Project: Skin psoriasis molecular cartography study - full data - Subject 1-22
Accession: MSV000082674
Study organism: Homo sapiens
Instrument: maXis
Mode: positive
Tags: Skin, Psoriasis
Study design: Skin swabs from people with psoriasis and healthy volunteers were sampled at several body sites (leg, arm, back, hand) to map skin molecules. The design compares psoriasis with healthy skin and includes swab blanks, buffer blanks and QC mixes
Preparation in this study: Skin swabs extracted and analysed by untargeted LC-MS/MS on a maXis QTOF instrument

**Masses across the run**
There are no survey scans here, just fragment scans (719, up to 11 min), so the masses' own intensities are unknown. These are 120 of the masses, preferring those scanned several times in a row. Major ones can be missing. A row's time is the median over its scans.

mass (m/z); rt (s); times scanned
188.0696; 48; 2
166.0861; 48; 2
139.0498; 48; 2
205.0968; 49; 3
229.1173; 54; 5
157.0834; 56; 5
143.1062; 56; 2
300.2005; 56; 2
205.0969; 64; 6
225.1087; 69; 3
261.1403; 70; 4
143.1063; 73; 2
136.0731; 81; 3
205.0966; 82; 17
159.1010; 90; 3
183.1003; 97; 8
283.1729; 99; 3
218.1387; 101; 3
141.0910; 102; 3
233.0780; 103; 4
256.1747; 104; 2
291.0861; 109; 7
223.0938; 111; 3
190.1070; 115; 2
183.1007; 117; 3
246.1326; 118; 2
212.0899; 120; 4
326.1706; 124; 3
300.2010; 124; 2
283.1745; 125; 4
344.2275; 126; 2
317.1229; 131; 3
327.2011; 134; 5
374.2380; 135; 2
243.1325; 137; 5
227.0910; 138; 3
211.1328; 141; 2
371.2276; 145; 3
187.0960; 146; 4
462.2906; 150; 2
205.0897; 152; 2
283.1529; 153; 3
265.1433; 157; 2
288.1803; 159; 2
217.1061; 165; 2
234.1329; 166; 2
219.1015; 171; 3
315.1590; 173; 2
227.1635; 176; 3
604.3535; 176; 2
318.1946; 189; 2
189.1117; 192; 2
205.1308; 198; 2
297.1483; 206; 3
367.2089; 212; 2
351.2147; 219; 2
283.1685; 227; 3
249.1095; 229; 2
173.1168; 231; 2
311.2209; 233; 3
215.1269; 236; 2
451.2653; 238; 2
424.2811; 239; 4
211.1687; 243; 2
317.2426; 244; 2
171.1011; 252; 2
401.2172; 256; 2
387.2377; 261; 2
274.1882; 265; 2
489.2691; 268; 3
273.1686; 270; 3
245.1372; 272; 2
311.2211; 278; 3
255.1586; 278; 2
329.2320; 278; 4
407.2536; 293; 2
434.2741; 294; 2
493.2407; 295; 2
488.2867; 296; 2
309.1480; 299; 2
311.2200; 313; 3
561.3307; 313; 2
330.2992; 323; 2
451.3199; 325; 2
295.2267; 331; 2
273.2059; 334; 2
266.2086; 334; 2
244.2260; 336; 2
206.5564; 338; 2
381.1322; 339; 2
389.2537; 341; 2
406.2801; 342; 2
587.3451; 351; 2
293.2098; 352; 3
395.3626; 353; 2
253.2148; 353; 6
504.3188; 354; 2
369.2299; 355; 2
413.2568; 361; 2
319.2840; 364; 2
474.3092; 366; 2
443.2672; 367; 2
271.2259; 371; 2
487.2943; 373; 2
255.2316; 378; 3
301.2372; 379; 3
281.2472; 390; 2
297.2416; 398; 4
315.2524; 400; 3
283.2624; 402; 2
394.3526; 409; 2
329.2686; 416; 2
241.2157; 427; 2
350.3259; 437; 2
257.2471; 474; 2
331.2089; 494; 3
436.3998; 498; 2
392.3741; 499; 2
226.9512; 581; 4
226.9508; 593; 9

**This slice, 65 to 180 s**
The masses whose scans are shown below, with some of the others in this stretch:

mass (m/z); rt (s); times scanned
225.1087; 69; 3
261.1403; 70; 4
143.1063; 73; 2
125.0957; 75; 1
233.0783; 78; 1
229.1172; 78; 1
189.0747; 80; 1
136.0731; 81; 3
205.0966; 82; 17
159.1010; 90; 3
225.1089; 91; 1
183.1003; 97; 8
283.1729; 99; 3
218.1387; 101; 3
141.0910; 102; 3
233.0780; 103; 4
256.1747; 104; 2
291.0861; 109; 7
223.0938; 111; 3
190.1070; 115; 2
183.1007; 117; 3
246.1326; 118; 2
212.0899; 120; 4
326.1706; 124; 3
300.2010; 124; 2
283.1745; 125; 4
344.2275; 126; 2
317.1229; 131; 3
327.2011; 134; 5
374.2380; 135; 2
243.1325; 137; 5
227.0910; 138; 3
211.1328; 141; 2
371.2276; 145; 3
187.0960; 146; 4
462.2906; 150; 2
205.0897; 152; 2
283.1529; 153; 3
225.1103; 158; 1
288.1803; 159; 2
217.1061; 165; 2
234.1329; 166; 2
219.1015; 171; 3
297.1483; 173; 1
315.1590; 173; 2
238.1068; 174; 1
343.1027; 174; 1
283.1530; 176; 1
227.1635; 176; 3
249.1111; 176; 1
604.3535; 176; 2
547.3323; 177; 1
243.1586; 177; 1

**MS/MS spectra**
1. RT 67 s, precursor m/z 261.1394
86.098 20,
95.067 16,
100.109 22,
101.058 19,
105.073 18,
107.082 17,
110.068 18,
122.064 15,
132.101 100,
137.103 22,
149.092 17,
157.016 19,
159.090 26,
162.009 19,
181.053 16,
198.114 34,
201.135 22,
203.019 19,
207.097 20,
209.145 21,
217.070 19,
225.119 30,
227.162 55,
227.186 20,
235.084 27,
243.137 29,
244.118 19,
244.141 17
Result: Losses from the precursor: 2 H2O to 225.119.

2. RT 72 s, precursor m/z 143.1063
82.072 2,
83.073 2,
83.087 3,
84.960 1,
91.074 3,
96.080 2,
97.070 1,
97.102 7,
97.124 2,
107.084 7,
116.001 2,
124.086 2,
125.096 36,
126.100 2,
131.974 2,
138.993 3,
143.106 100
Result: Ion C8H15O2+, likely [M+H]+ of C8H14O2; structure open. Likely class: Lactones. This scan alone may not settle the call.
Possible structures for C8H14O2 [M+H]+ (probability):
CCCC1CCCC(=O)O1 (0.34)
gamma-Octanolactone, CCCCC1CCC(=O)O1 (0.11)
not listed (0.55)
Peak assignments:
143.106: C8H15O2+ (precursor)
125.096: C8H13O+ loss of H2O
97.102: C7H13+ loss of CH2O2
91.074: C4H11O2+ loss of C4H4

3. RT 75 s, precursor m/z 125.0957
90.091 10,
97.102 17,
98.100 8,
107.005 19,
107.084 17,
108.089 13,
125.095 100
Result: Best ion formula, uncertain: C8H13O+.

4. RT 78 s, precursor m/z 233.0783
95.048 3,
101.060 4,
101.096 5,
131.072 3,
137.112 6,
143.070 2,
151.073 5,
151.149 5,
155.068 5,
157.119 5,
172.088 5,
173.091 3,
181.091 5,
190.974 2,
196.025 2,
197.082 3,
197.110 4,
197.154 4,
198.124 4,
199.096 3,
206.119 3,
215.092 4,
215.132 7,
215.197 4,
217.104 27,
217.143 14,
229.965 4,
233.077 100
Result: Best ion formula, uncertain: C11H14NaO4+.

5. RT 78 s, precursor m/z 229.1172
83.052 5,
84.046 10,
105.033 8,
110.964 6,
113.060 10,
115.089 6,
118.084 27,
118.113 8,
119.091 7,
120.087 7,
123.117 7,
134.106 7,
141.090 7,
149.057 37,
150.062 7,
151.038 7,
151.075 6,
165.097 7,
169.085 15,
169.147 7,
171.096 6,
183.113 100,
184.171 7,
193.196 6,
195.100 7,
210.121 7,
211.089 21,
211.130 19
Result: By mass alone: 113.060 C6H9O2+.

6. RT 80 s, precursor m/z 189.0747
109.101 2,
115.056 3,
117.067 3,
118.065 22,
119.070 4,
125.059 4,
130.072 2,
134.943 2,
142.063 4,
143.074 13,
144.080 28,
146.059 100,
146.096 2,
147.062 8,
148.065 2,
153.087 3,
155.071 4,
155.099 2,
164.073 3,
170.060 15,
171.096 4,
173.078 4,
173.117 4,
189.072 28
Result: By mass alone: 118.065 C8H8N+.

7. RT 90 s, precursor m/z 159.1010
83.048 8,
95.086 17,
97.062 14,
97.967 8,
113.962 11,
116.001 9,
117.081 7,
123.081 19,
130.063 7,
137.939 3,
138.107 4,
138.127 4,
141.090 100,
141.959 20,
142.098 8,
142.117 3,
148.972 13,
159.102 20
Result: Ion C8H15O3+, likely [M+H]+ of C8H14O3; structure open. This scan alone may not settle the call.
Peak assignments:
159.102: C8H15O3+ (precursor)
141.090: C8H13O2+ loss of H2O
123.081: C8H11O+ loss of 2 H2O
95.086: C7H11+ loss of CH2O2 + H2O
83.048: C5H7O+ loss of C3H8O2

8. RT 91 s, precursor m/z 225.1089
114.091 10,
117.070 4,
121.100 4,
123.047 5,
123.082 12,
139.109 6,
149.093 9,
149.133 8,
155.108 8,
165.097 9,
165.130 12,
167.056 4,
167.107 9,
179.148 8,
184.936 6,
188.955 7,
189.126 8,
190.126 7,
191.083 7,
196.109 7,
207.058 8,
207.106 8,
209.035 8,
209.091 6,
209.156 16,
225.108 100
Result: Best ion formula, uncertain: C10H18NaO4+. This scan alone may not settle the call.

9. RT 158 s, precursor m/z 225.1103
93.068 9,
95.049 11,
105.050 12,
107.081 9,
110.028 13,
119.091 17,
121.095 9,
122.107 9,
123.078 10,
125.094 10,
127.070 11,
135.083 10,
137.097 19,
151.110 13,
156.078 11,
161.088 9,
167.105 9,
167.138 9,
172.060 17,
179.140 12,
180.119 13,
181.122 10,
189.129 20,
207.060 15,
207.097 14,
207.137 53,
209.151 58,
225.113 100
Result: Losses from the precursor: C2H2O3 to 151.110, C5H8O4 to 93.068.

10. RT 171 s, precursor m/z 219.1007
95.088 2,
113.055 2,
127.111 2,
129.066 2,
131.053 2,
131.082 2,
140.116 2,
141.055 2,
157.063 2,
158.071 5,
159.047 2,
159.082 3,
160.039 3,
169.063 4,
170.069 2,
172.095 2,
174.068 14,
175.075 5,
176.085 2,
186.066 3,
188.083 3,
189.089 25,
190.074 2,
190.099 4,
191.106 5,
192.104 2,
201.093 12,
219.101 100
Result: The ion is C13H15O3+. This scan alone may not settle the call.

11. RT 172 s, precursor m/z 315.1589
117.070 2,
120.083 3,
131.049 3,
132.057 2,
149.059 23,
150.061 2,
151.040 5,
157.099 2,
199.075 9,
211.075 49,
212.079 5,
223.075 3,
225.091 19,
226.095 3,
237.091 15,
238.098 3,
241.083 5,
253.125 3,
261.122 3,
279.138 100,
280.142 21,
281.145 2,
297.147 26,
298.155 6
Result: [M+H]+ of C19H22O4; a weak lead is Oc1ccc2cc1Oc1ccc(cc1)CCC(O)CC(O)CC2 or something close to it.
Possible structures for C19H22O4 [M+H]+ (probability):
Oc1ccc2cc1Oc1ccc(cc1)CCC(O)CC(O)CC2 (0.17)
Oc1ccc2cc1Oc1ccc(cc1)CCCCC(O)C(O)C2 (in silico) (0.04)
Oc1ccc2cc1Oc1ccc(cc1)C(O)CCCC(O)CC2 (0.04)
Oc1ccc2cc1Oc1ccc(cc1)C(O)CC(O)CCCC2 (0.03)
not listed (0.72)
Peak assignments:
297.147: C19H21O3+ loss of H2O
279.138: C19H19O2+ loss of 2 H2O
237.091: C16H13O2+
225.091: C15H13O2+ loss of C4H10O2
211.075: C14H11O2+
199.075: C13H11O2+
149.059: C9H9O2+

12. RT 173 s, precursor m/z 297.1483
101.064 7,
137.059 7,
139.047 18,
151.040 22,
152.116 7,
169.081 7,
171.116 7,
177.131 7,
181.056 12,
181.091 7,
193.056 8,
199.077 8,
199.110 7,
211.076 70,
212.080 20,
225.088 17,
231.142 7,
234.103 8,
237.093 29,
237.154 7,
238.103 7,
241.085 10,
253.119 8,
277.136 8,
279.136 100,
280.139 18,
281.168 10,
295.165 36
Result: Appears at about the same time as scan 11, and together they fit one molecule, C19H22O4, as [M+H]+ there and [M+H-H2O]+ here. So this ion is probably C19H21O3+.
Possible structures for C19H20O3 [M+H]+ (probability):
Cryptotanshinone, CC1COC2=C1C(=O)C(=O)c1c2ccc2c1CCCC2(C)C (0.07)
CC1CC2=C(O1)c1ccc3c(c1C(=O)C2=O)CCCC3(C)C (0.03)
not listed (0.90)
Peak assignments:
279.136: C19H19O2+ loss of H2O
241.085: C15H13O3+ loss of C4H8
211.076: C14H11O2+ loss of C5H10O
171.116: C13H15+
151.040: C8H7O3+
137.059: C8H9O2+

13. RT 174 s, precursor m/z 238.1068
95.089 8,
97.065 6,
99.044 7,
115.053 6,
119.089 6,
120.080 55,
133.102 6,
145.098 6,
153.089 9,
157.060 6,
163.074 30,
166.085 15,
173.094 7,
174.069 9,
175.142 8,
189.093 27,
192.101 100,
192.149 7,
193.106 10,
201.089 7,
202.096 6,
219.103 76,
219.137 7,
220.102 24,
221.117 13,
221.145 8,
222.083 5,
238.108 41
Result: [M+H]+ of C12H15NO4; a weak lead is N-lactoyl-phenylalanine, CC(O)C(=O)NC(Cc1ccccc1)C(=O)O or something close to it. This scan alone may not settle the call.
Possible structures for C12H15NO4 [M+H]+ (probability):
N-lactoyl-phenylalanine, CC(O)C(=O)NC(Cc1ccccc1)C(=O)O (0.19)
2-[(2-methoxyacetyl)amino]-3-phenylpropanoic acid, COCC(=O)NC(Cc1ccccc1)C(=O)O (0.03)
not listed (0.78)
Peak assignments:
238.108: C12H16NO4+ (precursor)
192.101: C11H14NO2+ loss of CH2O2
166.085: C9H12NO2+ loss of C3H4O2
163.074: C10H11O2+ loss of C2H5NO2
133.102: C10H13+
120.080: C8H10N+
115.053: C9H7+
99.044: C5H7O2+
97.065: C6H9O+

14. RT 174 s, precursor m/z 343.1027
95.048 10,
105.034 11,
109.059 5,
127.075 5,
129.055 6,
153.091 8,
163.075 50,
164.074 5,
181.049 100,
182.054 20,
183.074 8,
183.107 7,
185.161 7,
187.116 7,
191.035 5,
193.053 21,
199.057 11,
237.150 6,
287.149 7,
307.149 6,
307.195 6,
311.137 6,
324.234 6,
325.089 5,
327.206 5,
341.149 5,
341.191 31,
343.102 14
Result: Best ion formula, uncertain: C15H19O9+.
Peak assignments:
343.102: C15H19O9+ (precursor)
325.089: C15H17O8+ loss of H2O
191.035: C10H7O4+
181.049: C9H9O4+
163.075: C10H11O2+
153.091: C9H13O2+
129.055: C6H9O3+
127.075: C7H11O2+
105.034: C7H5O+

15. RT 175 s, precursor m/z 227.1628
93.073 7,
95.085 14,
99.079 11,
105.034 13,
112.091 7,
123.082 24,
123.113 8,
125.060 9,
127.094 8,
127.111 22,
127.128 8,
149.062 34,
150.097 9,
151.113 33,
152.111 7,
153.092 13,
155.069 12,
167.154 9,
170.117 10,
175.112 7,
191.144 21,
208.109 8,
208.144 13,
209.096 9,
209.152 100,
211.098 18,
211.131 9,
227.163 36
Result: Best ion formula, uncertain: C13H23O3+.
Peak assignments:
227.163: C13H23O3+ (precursor)
211.131: C12H19O3+ loss of CH4
209.152: C13H21O2+ loss of H2O
208.144: C13H20O2+•
191.144: C13H19O+ loss of 2 H2O
175.112: C12H15O+
155.069: C8H11O3+ loss of C5H12
127.111: C8H15O+
125.060: C7H9O2+
105.034: C7H5O+
95.085: C7H11+

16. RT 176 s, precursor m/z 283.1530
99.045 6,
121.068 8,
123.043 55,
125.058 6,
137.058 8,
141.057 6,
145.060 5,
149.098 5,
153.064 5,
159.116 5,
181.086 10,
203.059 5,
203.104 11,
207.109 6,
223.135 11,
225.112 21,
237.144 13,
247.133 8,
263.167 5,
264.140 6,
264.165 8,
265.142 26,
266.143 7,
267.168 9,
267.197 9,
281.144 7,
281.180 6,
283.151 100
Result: Ion C15H23O5+, likely [M+H]+ of C15H22O5; structure open.

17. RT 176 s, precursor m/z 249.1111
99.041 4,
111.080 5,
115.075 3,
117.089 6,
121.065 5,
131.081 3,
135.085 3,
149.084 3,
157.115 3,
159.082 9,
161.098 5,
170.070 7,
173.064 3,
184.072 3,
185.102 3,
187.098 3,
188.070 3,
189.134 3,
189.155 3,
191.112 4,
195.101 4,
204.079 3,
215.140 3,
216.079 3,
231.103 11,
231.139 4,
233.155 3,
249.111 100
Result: Best ion formula, uncertain: C14H17O4+.

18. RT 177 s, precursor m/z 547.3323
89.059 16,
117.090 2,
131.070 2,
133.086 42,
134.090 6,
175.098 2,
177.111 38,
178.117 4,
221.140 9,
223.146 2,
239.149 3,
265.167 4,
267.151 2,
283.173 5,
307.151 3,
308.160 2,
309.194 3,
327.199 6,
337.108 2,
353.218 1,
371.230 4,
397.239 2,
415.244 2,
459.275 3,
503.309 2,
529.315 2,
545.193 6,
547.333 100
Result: Tentatively dodecaethylene glycol, OCCOCCOCCOCCOCCOCCOCCOCCOCCOCCOCCOCCO (C24H50O13, [M+H]+).
Possible structures for C24H50O13 [M+H]+ (probability):
dodecaethylene glycol, OCCOCCOCCOCCOCCOCCOCCOCCOCCOCCOCCOCCO (0.69)
not listed (0.31)
Peak assignments:
547.333: C24H51O13+ (precursor)
503.309: C22H47O12+ loss of C2H4O
371.230: C16H35O9+
327.199: C14H31O8+
283.173: C12H27O7+
239.149: C10H23O6+
177.111: C8H17O4+
133.086: C6H13O3+
131.070: C6H11O3+
117.090: C6H13O2+
89.059: C4H9O2+

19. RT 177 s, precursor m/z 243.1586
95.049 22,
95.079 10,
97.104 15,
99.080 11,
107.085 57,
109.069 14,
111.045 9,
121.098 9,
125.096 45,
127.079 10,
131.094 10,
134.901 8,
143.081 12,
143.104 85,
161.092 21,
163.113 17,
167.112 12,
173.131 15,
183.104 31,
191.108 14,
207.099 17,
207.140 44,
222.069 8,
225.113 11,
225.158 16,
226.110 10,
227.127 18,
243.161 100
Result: By mass alone: 107.085 C8H11+.

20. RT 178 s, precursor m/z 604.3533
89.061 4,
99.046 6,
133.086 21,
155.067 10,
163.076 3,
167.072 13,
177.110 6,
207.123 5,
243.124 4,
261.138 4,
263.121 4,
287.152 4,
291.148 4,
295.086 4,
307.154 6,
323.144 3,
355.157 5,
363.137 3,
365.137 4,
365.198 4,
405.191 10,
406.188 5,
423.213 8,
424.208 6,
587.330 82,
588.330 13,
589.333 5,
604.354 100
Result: Ion C26H54NO14+, likely [M+NH4]+ of C26H50O14; structure open. This scan alone may not settle the call.
Possible structures for C26H50O14 [M+NH4]+ (probability):
OCCOCCOCCOCCOCCOC1COC2C(OCCOCCOCCOCCOCCO)COC12 (in silico) (0.08)
O=C(CCCCC(=O)OCCOCCOCCOCCOCCO)OCCOCCOCCOCCOCCO (in silico) (0.03)
not listed (0.89)
Peak assignments:
604.354: C26H54NO14+ (precursor)
587.330: C26H51O14+ loss of NH3
406.188: C14H32NO12+
355.157: C14H27O10+
323.144: C24H19O+
307.154: C17H23O5+
207.123: C9H19O5+
167.072: C12H9N+•
163.076: C10H11O2+
133.086: C6H13O3+

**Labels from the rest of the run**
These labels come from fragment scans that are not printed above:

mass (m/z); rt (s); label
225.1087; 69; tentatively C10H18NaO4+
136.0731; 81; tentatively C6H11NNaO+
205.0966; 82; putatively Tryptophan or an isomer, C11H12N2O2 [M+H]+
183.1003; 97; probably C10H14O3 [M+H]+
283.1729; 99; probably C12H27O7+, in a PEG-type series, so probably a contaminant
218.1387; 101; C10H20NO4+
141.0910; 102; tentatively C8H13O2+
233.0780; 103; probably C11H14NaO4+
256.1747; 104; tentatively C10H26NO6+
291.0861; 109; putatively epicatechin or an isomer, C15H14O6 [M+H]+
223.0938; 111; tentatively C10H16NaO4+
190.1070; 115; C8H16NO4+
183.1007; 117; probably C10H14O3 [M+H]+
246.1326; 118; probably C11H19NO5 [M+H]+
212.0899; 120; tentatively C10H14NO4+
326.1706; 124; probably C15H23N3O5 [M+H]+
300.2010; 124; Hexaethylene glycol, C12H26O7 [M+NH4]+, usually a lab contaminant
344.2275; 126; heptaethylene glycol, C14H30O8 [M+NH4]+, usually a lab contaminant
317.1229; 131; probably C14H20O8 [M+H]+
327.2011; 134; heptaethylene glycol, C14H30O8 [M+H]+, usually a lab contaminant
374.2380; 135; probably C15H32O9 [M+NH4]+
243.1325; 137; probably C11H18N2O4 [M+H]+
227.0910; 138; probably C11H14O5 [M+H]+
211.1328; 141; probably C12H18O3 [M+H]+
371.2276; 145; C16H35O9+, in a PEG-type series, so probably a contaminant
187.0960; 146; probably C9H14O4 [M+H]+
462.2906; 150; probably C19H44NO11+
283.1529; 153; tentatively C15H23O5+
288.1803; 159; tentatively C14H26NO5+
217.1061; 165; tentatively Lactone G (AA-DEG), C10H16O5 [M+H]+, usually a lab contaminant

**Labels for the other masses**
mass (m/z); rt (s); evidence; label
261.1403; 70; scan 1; unassigned
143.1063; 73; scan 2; probably C8H14O2 [M+H]+
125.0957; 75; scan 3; tentatively C8H13O+
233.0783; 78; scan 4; tentatively C11H14NaO4+
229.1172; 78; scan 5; unassigned
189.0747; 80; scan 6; unassigned
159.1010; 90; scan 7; probably C8H14O3 [M+H]+
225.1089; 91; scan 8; tentatively C10H18NaO4+
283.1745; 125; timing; probably [M+H]+ of the molecule that gives 300.2010 (Hexaethylene glycol), usually a lab contaminant
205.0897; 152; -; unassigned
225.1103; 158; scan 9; unassigned
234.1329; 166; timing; probably [M+NH4]+ of the molecule that gives 217.1061 (tentatively Lactone G (AA-DEG)), usually a lab contaminant
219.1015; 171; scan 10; probably C13H15O3+
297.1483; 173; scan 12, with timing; probably [M+H-H2O]+ of the molecule that gives 315.1590 (tentatively Oc1ccc2cc1Oc1ccc(cc1)CCC(O)CC(O)CC2 or an isomer)
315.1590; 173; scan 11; tentatively Oc1ccc2cc1Oc1ccc(cc1)CCC(O)CC(O)CC2 or an isomer, C19H22O4 [M+H]+
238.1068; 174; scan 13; tentatively N-lactoyl-phenylalanine or an isomer, C12H15NO4 [M+H]+
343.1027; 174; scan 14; tentatively C15H19O9+
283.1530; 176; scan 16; probably C15H22O5 [M+H]+
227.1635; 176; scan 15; tentatively C13H23O3+
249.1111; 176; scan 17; tentatively C14H17O4+
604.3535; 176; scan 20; probably C26H50O14 [M+NH4]+
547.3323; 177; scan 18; tentatively dodecaethylene glycol, C24H50O13 [M+H]+, usually a lab contaminant
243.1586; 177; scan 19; unassigned

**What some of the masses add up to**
- At 124 s, 2 masses probably come from one molecule, Hexaethylene glycol (C12H26O7), usually a lab contaminant: 300.2010 [M+NH4]+ and 283.1745 [M+H]+.
- At 165 s, 2 masses probably come from one molecule, tentatively Lactone G (AA-DEG) (C10H16O5), usually a lab contaminant: 217.1061 [M+H]+ and 234.1329 [M+NH4]+.
- At 173 s, 2 masses probably come from one molecule, tentatively Oc1ccc2cc1Oc1ccc(cc1)CCC(O)CC(O)CC2 or an isomer (C19H22O4): 315.1590 [M+H]+ and 297.1483 [M+H-H2O]+.